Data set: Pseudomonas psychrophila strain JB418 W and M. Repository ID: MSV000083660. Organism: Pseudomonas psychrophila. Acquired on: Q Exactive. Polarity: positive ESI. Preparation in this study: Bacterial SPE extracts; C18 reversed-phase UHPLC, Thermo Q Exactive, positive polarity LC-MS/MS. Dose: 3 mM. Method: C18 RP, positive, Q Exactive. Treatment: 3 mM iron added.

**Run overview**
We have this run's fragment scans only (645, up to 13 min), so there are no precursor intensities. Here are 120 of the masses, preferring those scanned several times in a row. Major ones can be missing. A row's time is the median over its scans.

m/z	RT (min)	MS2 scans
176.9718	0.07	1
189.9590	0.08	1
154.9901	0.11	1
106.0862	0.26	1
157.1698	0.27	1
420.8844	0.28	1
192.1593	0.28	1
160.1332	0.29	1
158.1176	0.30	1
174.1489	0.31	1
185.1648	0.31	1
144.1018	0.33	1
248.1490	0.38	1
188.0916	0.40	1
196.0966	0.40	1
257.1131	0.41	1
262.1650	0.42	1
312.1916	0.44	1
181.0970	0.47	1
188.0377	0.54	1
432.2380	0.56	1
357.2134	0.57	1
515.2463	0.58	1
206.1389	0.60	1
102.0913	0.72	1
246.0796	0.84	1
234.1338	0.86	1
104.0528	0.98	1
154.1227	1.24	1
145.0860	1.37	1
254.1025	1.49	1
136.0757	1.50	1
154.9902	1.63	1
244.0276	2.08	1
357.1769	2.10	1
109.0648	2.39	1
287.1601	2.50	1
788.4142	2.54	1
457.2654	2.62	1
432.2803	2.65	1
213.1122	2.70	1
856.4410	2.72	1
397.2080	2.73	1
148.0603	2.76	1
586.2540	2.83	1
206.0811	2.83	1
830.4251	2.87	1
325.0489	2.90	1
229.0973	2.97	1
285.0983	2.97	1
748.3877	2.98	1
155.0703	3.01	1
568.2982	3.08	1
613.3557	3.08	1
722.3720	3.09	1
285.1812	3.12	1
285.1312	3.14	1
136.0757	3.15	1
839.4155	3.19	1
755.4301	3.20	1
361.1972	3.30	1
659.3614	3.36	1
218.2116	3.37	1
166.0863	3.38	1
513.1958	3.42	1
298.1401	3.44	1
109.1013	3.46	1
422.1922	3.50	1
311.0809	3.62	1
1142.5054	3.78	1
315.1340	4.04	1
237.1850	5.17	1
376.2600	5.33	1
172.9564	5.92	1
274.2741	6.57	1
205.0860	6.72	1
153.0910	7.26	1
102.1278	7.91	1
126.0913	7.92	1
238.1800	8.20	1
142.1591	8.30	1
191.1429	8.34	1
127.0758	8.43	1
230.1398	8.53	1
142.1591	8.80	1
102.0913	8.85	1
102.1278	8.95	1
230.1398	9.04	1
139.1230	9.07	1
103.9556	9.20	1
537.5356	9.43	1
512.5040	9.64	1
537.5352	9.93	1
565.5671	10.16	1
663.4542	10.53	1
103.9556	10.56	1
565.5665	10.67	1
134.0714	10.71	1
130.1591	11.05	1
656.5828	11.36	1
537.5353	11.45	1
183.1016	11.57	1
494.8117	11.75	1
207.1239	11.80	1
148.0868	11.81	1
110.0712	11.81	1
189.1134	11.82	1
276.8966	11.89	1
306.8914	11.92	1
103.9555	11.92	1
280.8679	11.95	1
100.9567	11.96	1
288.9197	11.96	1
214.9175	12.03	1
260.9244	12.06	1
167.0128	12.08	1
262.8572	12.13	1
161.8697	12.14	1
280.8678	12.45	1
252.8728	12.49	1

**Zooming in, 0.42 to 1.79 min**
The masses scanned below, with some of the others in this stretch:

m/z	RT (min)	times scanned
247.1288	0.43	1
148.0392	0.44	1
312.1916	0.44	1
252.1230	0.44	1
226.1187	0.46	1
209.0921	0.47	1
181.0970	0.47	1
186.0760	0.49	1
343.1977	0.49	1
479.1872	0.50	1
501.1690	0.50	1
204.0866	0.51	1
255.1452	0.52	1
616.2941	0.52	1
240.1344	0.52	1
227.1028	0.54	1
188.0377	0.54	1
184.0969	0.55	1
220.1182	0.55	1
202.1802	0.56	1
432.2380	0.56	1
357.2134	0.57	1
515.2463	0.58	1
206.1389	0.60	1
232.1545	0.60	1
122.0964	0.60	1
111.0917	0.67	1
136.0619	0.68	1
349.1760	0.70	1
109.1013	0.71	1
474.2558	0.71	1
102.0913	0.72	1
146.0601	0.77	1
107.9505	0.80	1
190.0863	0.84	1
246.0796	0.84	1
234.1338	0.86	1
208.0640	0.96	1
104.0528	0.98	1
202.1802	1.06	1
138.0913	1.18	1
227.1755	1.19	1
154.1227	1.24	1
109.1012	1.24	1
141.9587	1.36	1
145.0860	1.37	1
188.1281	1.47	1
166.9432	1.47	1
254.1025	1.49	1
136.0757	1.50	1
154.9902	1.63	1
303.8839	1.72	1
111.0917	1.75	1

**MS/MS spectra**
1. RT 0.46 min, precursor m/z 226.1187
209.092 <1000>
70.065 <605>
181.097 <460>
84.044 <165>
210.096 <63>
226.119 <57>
C10H16N3O3+; most likely C10H15N3O3 as [M+H]+. No structure assigned. Likely class: Carboxylic acids and derivatives.
Assigned peaks: 70.065 = C4H8N+; 84.044 = C4H6NO+; 181.097 = C9H13N2O2+ loss of CH3NO; 209.092 = C10H13N2O3+ loss of NH3; 226.119 = precursor
Chance of each structure for C10H15N3O3 [M+H]+: 20% NC(=O)CCC1NC(=O)C2CCCN2C1=O (in silico); 4% NC(=O)C1CCC(=O)N2CCCC2C(=O)N1; 3% NC(=O)C1CCCN1C(=O)C1CCC(=O)N1; 73% not listed

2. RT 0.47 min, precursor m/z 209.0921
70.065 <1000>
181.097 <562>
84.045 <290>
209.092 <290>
Appears at about the same time as scan 1, and together they fit one molecule, C10H15N3O3, as [M+H]+ there and [M+H-NH3]+ here. That would make the ion C10H13N2O3+.
Assigned peaks: 70.065 = C4H8N+; 84.045 = C4H6NO+; 181.097 = C9H13N2O2+ loss of CO; 209.092 = precursor

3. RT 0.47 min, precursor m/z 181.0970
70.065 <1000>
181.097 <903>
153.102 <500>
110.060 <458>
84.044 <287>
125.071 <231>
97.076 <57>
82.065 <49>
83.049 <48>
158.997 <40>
Ion formula C9H13N2O2+; adduct and structure open. This scan alone may not settle the call.
Assigned peaks: 70.065 = C4H8N+; 82.065 = C5H8N+ loss of C4H5NO2; 83.049 = C5H7O+ loss of C4H6N2O; 84.044 = C4H6NO+ loss of C5H7NO; 97.076 = C5H9N2+ loss of C4H4O2; 110.060 = C6H8NO+ loss of C3H5NO; 125.071 = C6H9N2O+ loss of C3H4O; 153.102 = C8H13N2O+ loss of CO; 181.097 = precursor
Chance of each structure: 12% O=C1NC(CCO)C(=O)N2CCCC12 as [M+H-H2O]+; 9% CC=C1NC(=O)C2CCCN2C1=O as [M+H]+; 79% not listed

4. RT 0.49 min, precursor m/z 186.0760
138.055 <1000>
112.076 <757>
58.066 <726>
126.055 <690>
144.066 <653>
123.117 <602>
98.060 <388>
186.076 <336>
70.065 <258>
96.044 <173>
Ion formula C8H12NO4+; adduct and structure open.
Assigned peaks: 58.066 = C3H8N+; 70.065 = C4H8N+; 96.044 = C5H6NO+ loss of C3H6O3; 98.060 = C5H8NO+ loss of C3H4O3; 112.076 = C6H10NO+ loss of C2H2O3; 126.055 = C6H8NO2+ loss of C2H4O2; 138.055 = C7H8NO2+ loss of CH4O2; 144.066 = C6H10NO3+ loss of C2H2O; 186.076 = precursor

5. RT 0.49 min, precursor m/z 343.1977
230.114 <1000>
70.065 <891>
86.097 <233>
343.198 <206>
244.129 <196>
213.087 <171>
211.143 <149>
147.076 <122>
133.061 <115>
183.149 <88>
C15H27N4O5+; most likely C15H26N4O5 as [M+H]+. No structure assigned.
Assigned peaks: 70.065 = C4H8N+; 86.097 = C5H12N+; 133.061 = C4H9N2O3+; 147.076 = C5H11N2O3+; 183.149 = C10H19N2O+; 211.143 = C11H19N2O2+; 213.087 = C9H13N2O4+; 230.114 = C9H16N3O4+; 244.129 = C10H18N3O4+ loss of C5H9NO; 343.198 = precursor
Chance of each structure for C15H26N4O5 [M+H]+: 7% Leu-Pro-Asn, CC(C)CC(N)C(=O)N1CCCC1C(=O)NC(CC(N)=O)C(=O)O; 4% Ile-Pro-Asn, CCC(C)C(N)C(=O)N1CCCC1C(=O)NC(CC(N)=O)C(=O)O; 89% not listed

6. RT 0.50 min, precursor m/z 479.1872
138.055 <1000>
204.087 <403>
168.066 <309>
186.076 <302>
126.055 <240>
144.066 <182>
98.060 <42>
[M+H-H2O]+ of C19H32N2O13; probably (NAG)(NAM)-None, CC(=O)NC1C(OC2C(CO)OC(O)C(NC(C)=O)C2OC(C)C(=O)O)OC(CO)C(O)C1O or a near isomer. Likely class: Organooxygen compounds.
Assigned peaks: 98.060 = C5H8NO+; 126.055 = C6H8NO2+; 138.055 = C7H8NO2+; 144.066 = C6H10NO3+; 168.066 = C8H10NO3+; 186.076 = C8H12NO4+; 204.087 = C8H14NO5+
Chance of each structure: 48% (NAG)(NAM)-None, CC(=O)NC1C(OC2C(CO)OC(O)C(NC(C)=O)C2OC(C)C(=O)O)OC(CO)C(O)C1O as [M+H-H2O]+; 7% (NAG)(anNAM)-None, CC(=O)NC1C(OC2C3COC(O3)C(NC(C)=O)C2OC(C)C(=O)O)OC(CO)C(O)C1O as [M+H]+; 7% beta-MurNAc-(1->4)-GlcpNAc, CC(=O)NC1C(O)OC(CO)C(OC2OC(CO)C(O)C(OC(C)C(=O)O)C2NC(C)=O)C1O as [M+H-H2O]+; 3% CC(=O)NC1C(OC(=O)C(C)OC2C(O)C(CO)OC(O)C2NC(C)=O)OC(CO)C(O)C1O as [M+H-H2O]+; 35% not listed

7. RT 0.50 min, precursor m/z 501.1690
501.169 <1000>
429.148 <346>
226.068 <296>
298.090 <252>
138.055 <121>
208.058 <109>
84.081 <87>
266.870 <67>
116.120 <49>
Likely (NAG)(anNAM)-None, CC(=O)NC1C(OC2C3COC(O3)C(NC(C)=O)C2OC(C)C(=O)O)OC(CO)C(O)C1O (C19H30N2O12, [M+Na]+).
Assigned peaks: 84.081 = C5H10N+; 138.055 = C7H8NO2+; 208.058 = C8H11NNaO4+; 226.068 = C8H13NNaO5+; 298.090 = C11H17NNaO7+; 429.148 = C16H26N2NaO10+ loss of C3H4O2; 501.169 = precursor
Chance of each structure for C19H30N2O12 [M+Na]+: 75% (NAG)(anNAM)-None, CC(=O)NC1C(OC2C3COC(O3)C(NC(C)=O)C2OC(C)C(=O)O)OC(CO)C(O)C1O; 25% not listed

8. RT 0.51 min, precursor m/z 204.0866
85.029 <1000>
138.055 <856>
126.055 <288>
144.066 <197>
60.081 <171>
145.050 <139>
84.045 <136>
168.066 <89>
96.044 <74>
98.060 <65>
[M+H-H2O]+ of C8H15NO6; best candidate, uncertain: N-acetylglucosamine, CC(=O)NC1C(O)OC(CO)C(O)C1O. Likely class: Organooxygen compounds.
Assigned peaks: 60.081 = C3H10N+; 84.045 = C4H6NO+; 85.029 = C4H5O2+; 96.044 = C5H6NO+; 98.060 = C5H8NO+; 126.055 = C6H8NO2+ loss of C2H6O3; 138.055 = C7H8NO2+; 144.066 = C6H10NO3+ loss of C2H4O2; 145.050 = C6H9O4+ loss of C2H5NO; 168.066 = C8H10NO3+ loss of 2 H2O
Chance of each structure: 56% N-acetylglucosamine, CC(=O)NC1C(O)OC(CO)C(O)C1O as [M+H-H2O]+; 9% N-Acetyl-glucopyranosylamine, CC(=O)NC1OC(CO)C(O)C(O)C1O as [M+H-H2O]+; 3% CC1=NC2C(O1)OC(CO)C(O)C2O as [M+H]+; 32% not listed

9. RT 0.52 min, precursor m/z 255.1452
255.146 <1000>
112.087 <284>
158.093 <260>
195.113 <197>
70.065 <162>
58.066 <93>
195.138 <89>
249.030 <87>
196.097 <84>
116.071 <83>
C11H19N4O3+; most likely C11H18N4O3 as [M+H]+. No structure assigned.
Assigned peaks: 58.066 = C3H8N+; 70.065 = C4H8N+; 112.087 = C5H10N3+; 116.071 = C5H10NO2+; 158.093 = C6H12N3O2+ loss of C5H7NO; 195.113 = C10H15N2O2+ loss of CH4N2O; 196.097 = C10H14NO3+ loss of CH5N3; 255.146 = precursor
Chance of each structure for C11H18N4O3 [M+H]+: 13% NC(=O)CN1CCC(NC(=O)C2CCCN2)C1=O; 87% not listed

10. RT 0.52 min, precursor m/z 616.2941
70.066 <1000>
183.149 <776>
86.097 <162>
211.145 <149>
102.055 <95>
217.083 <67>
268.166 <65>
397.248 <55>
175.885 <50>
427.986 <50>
Tentative composition C25H43N8O8S+. What was isolated is the M+1 isotope of that ion.

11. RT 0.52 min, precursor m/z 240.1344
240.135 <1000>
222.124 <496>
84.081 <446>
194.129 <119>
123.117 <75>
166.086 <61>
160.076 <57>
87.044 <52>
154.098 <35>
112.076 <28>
Ion formula C11H18N3O3+; adduct and structure open.
Assigned peaks: 84.081 = C5H10N+; 87.044 = C4H7O2+; 112.076 = C6H10NO+; 123.117 = C9H15+; 154.098 = C7H12N3O+ loss of C4H6O2; 160.076 = C10H10NO+; 166.086 = C9H12NO2+ loss of C2H6N2O; 194.129 = C10H16N3O+ loss of CH2O2; 222.124 = C11H16N3O2+ loss of H2O; 240.135 = precursor

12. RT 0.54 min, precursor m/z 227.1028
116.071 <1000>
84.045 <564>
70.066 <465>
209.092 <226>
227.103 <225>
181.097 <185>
PyroGlu-Pro, C10H14N2O4, [M+H]+, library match (level 2). SMILES O=C1CCC(C(=O)N2CCCC2C(=O)O)N1. Compound class: Carboxylic acids and derivatives.
Assigned peaks: 70.066 = C4H8N+ pyrrolinium (proline/pyrrolidine immonium); 84.045 = C4H6NO+ (piece *C1CCC(=O)N1); 116.071 = C5H10NO2+; 181.097 = C9H13N2O2+ loss of CH2O2; 209.092 = C10H13N2O3+ loss of H2O; 227.103 = precursor

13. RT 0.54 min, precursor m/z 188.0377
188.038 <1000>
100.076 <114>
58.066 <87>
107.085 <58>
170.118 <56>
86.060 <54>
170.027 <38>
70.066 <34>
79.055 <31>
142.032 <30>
C7H10NO3S+; most likely C7H9NO3S as [M+H]+. No structure assigned.
Assigned peaks: 58.066 = C3H8N+; 70.066 = C4H8N+; 79.055 = C6H7+; 86.060 = C4H8NO+; 100.076 = C5H10NO+ loss of C2O2S; 142.032 = C6H8NOS+ loss of CH2O2; 170.027 = C7H8NO2S+ loss of H2O; 188.038 = precursor

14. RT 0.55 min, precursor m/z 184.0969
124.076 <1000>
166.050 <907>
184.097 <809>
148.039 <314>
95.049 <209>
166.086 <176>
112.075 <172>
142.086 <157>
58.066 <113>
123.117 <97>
Ion formula C9H14NO3+; adduct and structure open.
Assigned peaks: 58.066 = C3H8N+; 95.049 = C6H7O+ loss of C3H7NO2; 112.075 = C6H10NO+ loss of C3H4O2; 124.076 = C7H10NO+ loss of C2H4O2; 142.086 = C7H12NO2+ loss of C2H2O; 166.086 = C9H12NO2+ loss of H2O; 184.097 = precursor
Chance of each structure for C9H15NO4 [M+H-H2O]+: 12% CC(=CC(=O)NCCC(=O)O)CCO (in silico); 88% not listed

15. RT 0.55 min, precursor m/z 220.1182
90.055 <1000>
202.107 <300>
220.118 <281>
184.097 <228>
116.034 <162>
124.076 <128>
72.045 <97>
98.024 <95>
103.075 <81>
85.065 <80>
pantothenic acid, C9H17NO5, [M+H]+, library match (level 2). SMILES CC(C)(CO)C(O)C(=O)NCCC(=O)O No standard was run, so an isomer is possible. Class: Organooxygen compounds.
Assigned peaks: 72.045 = C3H6NO+; 85.065 = C5H9O+; 90.055 = C3H8NO2+; 98.024 = C4H4NO2+; 103.075 = C5H11O2+ (piece *C(O)C(C)(C)CO); 116.034 = C4H6NO3+ (piece *C(=O)NCCC(=O)O); 124.076 = C7H10NO+; 184.097 = C9H14NO3+ loss of 2 H2O; 202.107 = C9H16NO4+ loss of H2O; 220.118 = precursor

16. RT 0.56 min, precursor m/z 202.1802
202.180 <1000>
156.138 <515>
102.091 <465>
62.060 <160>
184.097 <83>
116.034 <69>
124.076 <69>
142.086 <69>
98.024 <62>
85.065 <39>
C11H24NO2+; most likely C11H23NO2 as [M+H]+. No structure assigned.
Assigned peaks: 62.060 = C2H8NO+; 85.065 = C5H9O+; 102.091 = C5H12NO+; 156.138 = C9H18NO+ loss of C2H6O; 202.180 = precursor
Chance of each structure for C11H23NO2 [M+H]+: 12% 4-Hydroxy-1-(2-hydroxyethyl)-2,2,6,6-tetramethylpiperidine, CC1(C)CC(O)CC(C)(C)N1CCO; 88% not listed

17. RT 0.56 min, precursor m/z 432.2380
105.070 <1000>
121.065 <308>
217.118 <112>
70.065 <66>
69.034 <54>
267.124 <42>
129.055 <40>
Tentative composition C24H34NO6+.
Assigned peaks: 69.034 = C4H5O+; 70.065 = C4H8N+; 105.070 = C8H9+; 121.065 = C8H9O+; 129.055 = C6H9O3+; 267.124 = C14H19O5+

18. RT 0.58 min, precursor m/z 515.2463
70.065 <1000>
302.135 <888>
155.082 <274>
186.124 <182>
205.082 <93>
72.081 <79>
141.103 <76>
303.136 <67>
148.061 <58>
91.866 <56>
C21H35N6O9+; most likely C21H34N6O9 as [M+H]+. No structure assigned. Likely class: Carboxylic acids and derivatives.
Assigned peaks: 70.065 = C4H8N+; 72.081 = C4H10N+; 141.103 = C7H13N2O+; 148.061 = C5H10NO4+; 155.082 = C7H11N2O2+; 186.124 = C8H16N3O2+; 205.082 = C7H13N2O5+; 302.135 = C12H20N3O6+
Chance of each structure for C21H34N6O9 [M+H]+: 21% CC(C)C(NC(=O)C(N)CC(N)=O)C(=O)N1CCCC1C(=O)NCC(=O)NC(CCC(=O)O)C(=O)O (in silico); 79% not listed

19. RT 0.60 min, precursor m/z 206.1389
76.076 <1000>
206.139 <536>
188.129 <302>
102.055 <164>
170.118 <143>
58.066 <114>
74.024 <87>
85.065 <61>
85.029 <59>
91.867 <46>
Dexpanthenol, C9H19NO4, [M+H]+, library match (level 2). SMILES CC(C)(CO)C(O)C(=O)NCCCO Isomers are not excluded. Compound class: Lipids and lipid-like molecules > Fatty Acyls.
Assigned peaks: 58.066 = C3H8N+; 74.024 = C2H4NO2+; 76.076 = C3H10NO+; 85.065 = C5H9O+; 102.055 = C4H8NO2+ (piece *C(=O)NCCCO); 170.118 = C9H16NO2+ loss of 2 H2O; 188.129 = C9H18NO3+ loss of H2O; 206.139 = precursor

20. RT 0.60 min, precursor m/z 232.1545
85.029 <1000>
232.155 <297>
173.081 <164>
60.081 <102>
Level 3: CAR 4:0 | C11H21NO4 | [M+H]+.
Assigned peaks: 60.081 = C3H10N+; 85.029 = C4H5O2+; 173.081 = C8H13O4+ loss of C3H9N; 232.155 = precursor

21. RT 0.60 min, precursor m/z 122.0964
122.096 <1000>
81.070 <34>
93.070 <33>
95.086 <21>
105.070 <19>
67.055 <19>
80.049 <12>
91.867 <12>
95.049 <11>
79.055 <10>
Ion formula C8H12N+; adduct and structure open.
Assigned peaks: 67.055 = C5H7+ loss of C3H5N; 79.055 = C6H7+ loss of C2H5N; 80.049 = C5H6N+ loss of C3H6; 81.070 = C6H9+ loss of C2H3N; 93.070 = C7H9+ loss of CH3N; 95.086 = C7H11+ loss of HCN; 105.070 = C8H9+ loss of NH3; 122.096 = precursor

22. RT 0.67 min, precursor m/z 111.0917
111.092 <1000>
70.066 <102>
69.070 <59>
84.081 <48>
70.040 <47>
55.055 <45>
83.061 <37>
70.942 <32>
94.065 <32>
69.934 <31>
Ion formula C6H11N2+; adduct and structure open.
Assigned peaks: 55.055 = C4H7+ loss of C2H4N2; 69.070 = C5H9+ loss of CH2N2; 70.066 = C4H8N+ loss of C2H3N; 83.061 = C4H7N2+ loss of C2H4; 84.081 = C5H10N+ loss of HCN; 94.065 = C6H8N+ loss of NH3; 111.092 = precursor

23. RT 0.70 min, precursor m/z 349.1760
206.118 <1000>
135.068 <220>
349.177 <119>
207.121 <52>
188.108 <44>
C18H25N2O5+; most likely C18H24N2O5 as [M+H]+. No structure assigned. Likely class: Carboxylic acids and derivatives.
Assigned peaks: 135.068 = C8H9NO+•; 206.118 = C12H16NO2+; 349.177 = precursor
Chance of each structure for C18H24N2O5 [M+H]+: 17% Enalaprilat, CC(NC(CCc1ccccc1)C(=O)O)C(=O)N1CCCC1C(=O)O; 3% CC(=O)C(C)NC(Cc1ccc(O)cc1)C(=O)N1CCCC1C(=O)O (in silico); 80% not listed

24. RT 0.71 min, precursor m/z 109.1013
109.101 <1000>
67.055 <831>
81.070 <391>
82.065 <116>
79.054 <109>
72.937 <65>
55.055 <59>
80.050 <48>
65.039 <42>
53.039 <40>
Ion formula C8H13+; adduct and structure open. May be an in-source fragment.
Assigned peaks: 53.039 = C4H5+ loss of C4H8; 55.055 = C4H7+ loss of C4H6; 65.039 = C5H5+ loss of C3H8; 67.055 = C5H7+ loss of C3H6; 79.054 = C6H7+ loss of C2H6; 81.070 = C6H9+ loss of C2H4; 109.101 = precursor

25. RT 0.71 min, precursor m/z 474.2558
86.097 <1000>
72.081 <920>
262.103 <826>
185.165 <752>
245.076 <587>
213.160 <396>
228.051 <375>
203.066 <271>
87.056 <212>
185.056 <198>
C20H36N5O8+; most likely C20H35N5O8 as [M+H]+. No structure assigned. Likely class: Polypeptides.
Assigned peaks: 72.081 = C4H10N+; 86.097 = C5H12N+; 87.056 = C3H7N2O+; 185.056 = C7H9N2O4+; 185.165 = C10H21N2O+; 203.066 = C7H11N2O5+; 213.160 = C11H21N2O2+; 228.051 = C9H10NO6+; 245.076 = C9H13N2O6+; 262.103 = C9H16N3O6+
Chance of each structure for C20H35N5O8 [M+H]+: 13% CC(C)CC(NC(=O)C(N)C(C)C)C(=O)NC(CC(N)=O)C(=O)NC(CCC(=O)O)C(=O)O (in silico); 87% not listed

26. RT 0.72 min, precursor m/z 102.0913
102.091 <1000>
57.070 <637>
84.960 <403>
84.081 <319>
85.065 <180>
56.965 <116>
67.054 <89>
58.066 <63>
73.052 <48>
Ion formula C5H12NO+; adduct and structure open.
Assigned peaks: 57.070 = C4H9+ loss of CH3NO; 58.066 = C3H8N+ loss of C2H4O; 67.054 = C5H7+ loss of H2O + NH3; 84.081 = C5H10N+ loss of H2O; 85.065 = C5H9O+ loss of NH3; 102.091 = precursor

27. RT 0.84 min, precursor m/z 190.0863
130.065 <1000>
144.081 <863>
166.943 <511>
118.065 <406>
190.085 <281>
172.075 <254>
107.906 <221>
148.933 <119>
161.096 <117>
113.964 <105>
C11H12NO2+; most likely C11H11NO2 as [M+H]+. No structure assigned. Likely class: Indoles and derivatives.
Assigned peaks: 118.065 = C8H8N+ loss of C3H4O2; 130.065 = C9H8N+ loss of C2H4O2; 144.081 = C10H10N+ loss of CH2O2; 172.075 = C11H10NO+ loss of H2O; 190.085 = precursor
Chance of each structure for C11H11NO2 [M+H]+: 25% 2-hydroxy-3-(1H-indol-3-yl)propanal, O=CC(O)Cc1c[nH]c2ccccc12; 5% 2-hydroxy-3-(1H-indol-2-yl)propanal, O=CC(O)Cc1cc2ccccc2[nH]1; 70% not listed

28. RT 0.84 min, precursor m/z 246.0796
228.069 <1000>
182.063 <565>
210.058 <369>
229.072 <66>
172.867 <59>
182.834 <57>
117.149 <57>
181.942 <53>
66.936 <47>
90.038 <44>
C10H16NO4S+; most likely C10H15NO4S as [M+H]+. No structure assigned.
Assigned peaks: 90.038 = C3H8NS+; 182.063 = C9H12NOS+ loss of CH2O2 + H2O; 210.058 = C10H12NO2S+ loss of 2 H2O; 228.069 = C10H14NO3S+ loss of H2O
Chance of each structure for C10H15NO4S [M+H]+: 17% O=C(O)CCCCC1SCC2NC(=O)OC21; 5% O=C(O)CCCCC(=O)NC1CCSC1=O (in silico); 78% not listed

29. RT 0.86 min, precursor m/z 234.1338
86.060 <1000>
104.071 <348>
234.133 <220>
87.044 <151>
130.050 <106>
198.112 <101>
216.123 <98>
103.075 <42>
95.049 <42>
[M+H]+, C10H19NO5, CC(C)(CO)C(O)C(=O)NCCCC(=O)O, Hopantenic acid [level 2]. (Organic acids and derivatives / Carboxylic acids and derivatives).
Assigned peaks: 86.060 = C4H8NO+; 87.044 = C4H7O2+ (piece *CCCC(=O)O); 95.049 = C6H7O+; 103.075 = C5H11O2+ (piece *C(O)C(C)(C)CO); 104.071 = C4H10NO2+ (piece *NCCCC(=O)O); 130.050 = C5H8NO3+ (piece *C(=O)NCCCC(=O)O); 198.112 = C10H16NO3+ loss of 2 H2O; 216.123 = C10H18NO4+ loss of H2O; 234.133 = precursor

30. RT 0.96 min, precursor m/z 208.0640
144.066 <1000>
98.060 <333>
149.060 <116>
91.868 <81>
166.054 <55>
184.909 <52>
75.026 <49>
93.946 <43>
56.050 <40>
C7H14NO4S+; most likely C7H13NO4S as [M+H]+. No structure assigned. Likely class: Carboxylic acids and derivatives.
Assigned peaks: 56.050 = C3H6N+; 75.026 = C3H7S+; 98.060 = C5H8NO+; 144.066 = C6H10NO3+ loss of CH4OS; 166.054 = C5H12NO3S+ loss of C2H2O
Chance of each structure for C7H13NO4S [M+H]+: 37% N-Acetylmethionine sulfoxide, CC(=O)NC(CCS(C)=O)C(=O)O; 63% not listed

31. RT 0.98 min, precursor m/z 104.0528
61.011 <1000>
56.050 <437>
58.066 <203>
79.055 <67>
C4H10NS+; most likely C4H9NS as [M+H]+. No structure assigned.
Assigned peaks: 56.050 = C3H6N+ loss of CH4S; 58.066 = C3H8N+ loss of CH2S; 61.011 = C2H5S+ loss of C2H5N
Chance of each structure for C4H9NS [M+H]+: 17% CSCCC=N (in silico); 10% 1-(methylsulfanylmethyl)aziridine, CSCN1CC1; 5% N-(methylsulfanylmethyl)ethenamine, C=CNCSC; 68% not listed

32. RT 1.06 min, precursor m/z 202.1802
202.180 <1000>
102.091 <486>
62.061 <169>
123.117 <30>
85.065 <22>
[M+H]+ of 4-Hydroxy-1-(2-hydroxyethyl)-2,2,6,6-tetramethylpiperidine (C11H23NO2); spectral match. CC1(C)CC(O)CC(C)(C)N1CCO.
Assigned peaks: 62.061 = C2H8NO+; 85.065 = C5H9O+; 102.091 = C5H12NO+; 123.117 = C9H15+; 202.180 = precursor

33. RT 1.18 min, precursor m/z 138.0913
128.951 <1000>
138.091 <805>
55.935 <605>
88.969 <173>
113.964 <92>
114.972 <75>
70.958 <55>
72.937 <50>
Likely inorganic or metal-containing ion.

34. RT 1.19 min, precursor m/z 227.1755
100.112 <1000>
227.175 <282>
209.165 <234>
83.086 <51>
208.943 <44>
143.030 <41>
Ion formula C12H23N2O2+; adduct and structure open.
Assigned peaks: 83.086 = C6H11+; 100.112 = C6H14N+; 209.165 = C12H21N2O+ loss of H2O; 227.175 = precursor

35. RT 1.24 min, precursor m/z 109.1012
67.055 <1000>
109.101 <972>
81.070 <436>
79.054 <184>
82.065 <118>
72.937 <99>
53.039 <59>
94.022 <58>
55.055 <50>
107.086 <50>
Ion formula C8H13+; adduct and structure open. May be an in-source fragment.
Assigned peaks: 53.039 = C4H5+ loss of C4H8; 55.055 = C4H7+ loss of C4H6; 67.055 = C5H7+ loss of C3H6; 79.054 = C6H7+ loss of C2H6; 81.070 = C6H9+ loss of C2H4; 109.101 = precursor

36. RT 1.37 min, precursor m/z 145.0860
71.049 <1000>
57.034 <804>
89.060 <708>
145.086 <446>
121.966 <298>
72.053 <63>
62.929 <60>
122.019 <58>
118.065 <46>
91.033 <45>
Ion formula C7H13O3+; adduct and structure open.
Assigned peaks: 57.034 = C3H5O+ loss of C4H8O2; 71.049 = C4H7O+ loss of C3H6O2; 89.060 = C4H9O2+ loss of C3H4O; 145.086 = precursor

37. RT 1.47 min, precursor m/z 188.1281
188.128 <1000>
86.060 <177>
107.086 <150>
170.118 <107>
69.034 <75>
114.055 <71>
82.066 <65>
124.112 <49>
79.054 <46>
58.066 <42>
Ion formula C9H18NO3+; adduct and structure open.
Assigned peaks: 58.066 = C3H8N+; 69.034 = C4H5O+; 79.054 = C6H7+; 82.066 = C5H8N+; 86.060 = C4H8NO+; 107.086 = C8H11+; 114.055 = C5H8NO2+ loss of C4H10O; 124.112 = C8H14N+ loss of CH2O2 + H2O; 170.118 = C9H16NO2+ loss of H2O; 188.128 = precursor

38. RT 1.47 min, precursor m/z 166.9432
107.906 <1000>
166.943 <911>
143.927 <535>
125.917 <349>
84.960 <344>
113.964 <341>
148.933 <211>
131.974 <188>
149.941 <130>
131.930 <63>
Likely inorganic or metal-containing ion.

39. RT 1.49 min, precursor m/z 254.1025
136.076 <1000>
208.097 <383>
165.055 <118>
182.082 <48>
Likely N-Lactoyl-tyrosine (N-Lac-Tyr), CC(O)C(=O)NC(Cc1ccc(O)cc1)C(=O)O (C12H15NO5, [M+H]+). Likely class: Carboxylic acids and derivatives.
Assigned peaks: 136.076 = C8H10NO+ tyrosine immonium; 165.055 = C9H9O3+ (piece *C(Cc1ccc(O)cc1)C(=O)O); 182.082 = C9H12NO3+ (piece *NC(Cc1ccc(O)cc1)C(=O)O); 208.097 = C11H14NO3+ loss of CH2O2
Chance of each structure for C12H15NO5 [M+H]+: 89% N-Lactoyl-tyrosine (N-Lac-Tyr), CC(O)C(=O)NC(Cc1ccc(O)cc1)C(=O)O; 11% not listed

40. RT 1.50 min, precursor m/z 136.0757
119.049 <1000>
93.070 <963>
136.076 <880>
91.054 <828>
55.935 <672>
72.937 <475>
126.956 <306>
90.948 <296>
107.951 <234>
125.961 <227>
Ion formula C8H10NO+; adduct and structure open.
Assigned peaks: 91.054 = C7H7+ loss of CH3NO; 93.070 = C7H9+ loss of HNCO; 119.049 = C8H7O+ loss of NH3; 136.076 = precursor

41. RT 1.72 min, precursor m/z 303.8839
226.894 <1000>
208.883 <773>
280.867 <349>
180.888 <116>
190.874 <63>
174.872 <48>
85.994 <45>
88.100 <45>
Likely inorganic or metal-containing ion.

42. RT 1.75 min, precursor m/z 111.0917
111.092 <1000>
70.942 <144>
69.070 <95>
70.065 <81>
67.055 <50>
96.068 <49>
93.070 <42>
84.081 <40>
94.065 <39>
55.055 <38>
Ion formula C6H11N2+; adduct and structure open.
Assigned peaks: 55.055 = C4H7+ loss of C2H4N2; 67.055 = C5H7+ loss of CH4N2; 69.070 = C5H9+ loss of CH2N2; 70.065 = C4H8N+ loss of C2H3N; 84.081 = C5H10N+ loss of HCN; 94.065 = C6H8N+ loss of NH3; 111.092 = precursor

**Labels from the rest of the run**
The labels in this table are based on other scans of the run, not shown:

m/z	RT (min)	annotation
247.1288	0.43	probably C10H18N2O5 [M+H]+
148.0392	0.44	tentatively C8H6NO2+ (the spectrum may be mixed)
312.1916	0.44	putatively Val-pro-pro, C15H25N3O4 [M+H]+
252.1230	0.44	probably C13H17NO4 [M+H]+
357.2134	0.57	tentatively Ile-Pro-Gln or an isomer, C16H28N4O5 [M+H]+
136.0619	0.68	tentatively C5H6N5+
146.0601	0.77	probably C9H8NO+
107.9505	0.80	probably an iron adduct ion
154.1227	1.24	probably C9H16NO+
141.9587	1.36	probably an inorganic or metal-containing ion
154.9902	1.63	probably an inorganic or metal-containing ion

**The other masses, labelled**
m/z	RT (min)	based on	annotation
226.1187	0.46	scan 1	probably C10H15N3O3 [M+H]+
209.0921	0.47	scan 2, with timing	probably [M+H-H2O]+ of the molecule that gives 227.1028 (putatively PyroGlu-Pro)
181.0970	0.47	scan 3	probably C9H13N2O2+
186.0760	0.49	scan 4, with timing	probably [M+H-2H2O]+ of the molecule that gives 204.0866 (tentatively N-acetylglucosamine)
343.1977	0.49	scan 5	probably C15H26N4O5 [M+H]+
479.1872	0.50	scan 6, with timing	likely (NAG)(NAM)-None or an isomer, C19H32N2O13 [M+H-H2O]+, though it may just be [M+H]+ of the molecule that gives 501.1690 (likely (NAG)(anNAM)-None)
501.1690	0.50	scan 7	likely (NAG)(anNAM)-None, C19H30N2O12 [M+Na]+
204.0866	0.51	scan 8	tentatively N-acetylglucosamine, C8H15NO6 [M+H-H2O]+
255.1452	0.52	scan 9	probably C11H18N4O3 [M+H]+
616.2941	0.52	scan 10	perhaps an isotope peak of C25H43N8O8S+
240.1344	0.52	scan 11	C11H18N3O3+
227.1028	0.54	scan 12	putatively PyroGlu-Pro, C10H14N2O4 [M+H]+
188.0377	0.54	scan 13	probably C7H9NO3S [M+H]+
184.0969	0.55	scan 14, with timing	probably [M+H-2H2O]+ of the molecule that gives 220.1182 (putatively pantothenic acid)
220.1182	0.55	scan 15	putatively pantothenic acid, C9H17NO5 [M+H]+
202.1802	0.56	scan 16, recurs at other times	probably C11H23NO2 [M+H]+ (perhaps background, or a peak's tail)
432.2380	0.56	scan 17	tentatively C24H34NO6+
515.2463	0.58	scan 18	probably C21H34N6O9 [M+H]+
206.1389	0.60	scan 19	putatively Dexpanthenol, C9H19NO4 [M+H]+
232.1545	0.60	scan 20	CAR 4:0, C11H21NO4 [M+H]+
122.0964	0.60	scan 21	C8H12N+
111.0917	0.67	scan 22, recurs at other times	C6H11N2+ (perhaps background, or a peak's tail)
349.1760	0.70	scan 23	probably C18H24N2O5 [M+H]+
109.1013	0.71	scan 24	C8H13+
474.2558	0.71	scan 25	probably C20H35N5O8 [M+H]+
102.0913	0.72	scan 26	C5H12NO+
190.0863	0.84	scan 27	probably C11H11NO2 [M+H]+
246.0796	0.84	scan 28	probably C10H15NO4S [M+H]+
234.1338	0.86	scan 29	putatively Hopantenic acid, C10H19NO5 [M+H]+
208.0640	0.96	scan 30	probably C7H13NO4S [M+H]+
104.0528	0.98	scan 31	probably C4H9NS [M+H]+
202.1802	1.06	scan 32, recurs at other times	putatively 4-Hydroxy-1-(2-hydroxyethyl)-2,2,6,6-tetramethylpiperidine, C11H23NO2 [M+H]+, usually a lab contaminant (perhaps background, or a peak's tail)
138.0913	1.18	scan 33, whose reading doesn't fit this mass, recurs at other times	unknown (perhaps background, or a peak's tail)
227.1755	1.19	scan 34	C12H23N2O2+
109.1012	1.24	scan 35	C8H13+
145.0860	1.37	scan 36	C7H13O3+
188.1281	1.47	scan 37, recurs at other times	C9H18NO3+ (perhaps background, or a peak's tail)
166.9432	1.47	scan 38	probably an inorganic or metal-containing ion
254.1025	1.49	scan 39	likely N-Lactoyl-tyrosine (N-Lac-Tyr), C12H15NO5 [M+H]+
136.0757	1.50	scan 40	C8H10NO+
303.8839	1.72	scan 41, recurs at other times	probably an inorganic or metal-containing ion (perhaps background, or a peak's tail)
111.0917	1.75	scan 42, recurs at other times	C6H11N2+ (perhaps background, or a peak's tail)

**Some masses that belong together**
- At 0.51 min, 2 masses probably come from one molecule, tentatively N-acetylglucosamine (C8H15NO6): 204.0866 [M+H-H2O]+ and 186.0760 [M+H-2H2O]+.
- At 0.54 min, 2 masses probably come from one molecule, putatively PyroGlu-Pro (C10H14N2O4): 227.1028 [M+H]+ and 209.0921 [M+H-H2O]+.
- At 0.55 min, 2 masses probably come from one molecule, putatively pantothenic acid (C9H17NO5): 220.1182 [M+H]+ and 184.0969 [M+H-2H2O]+.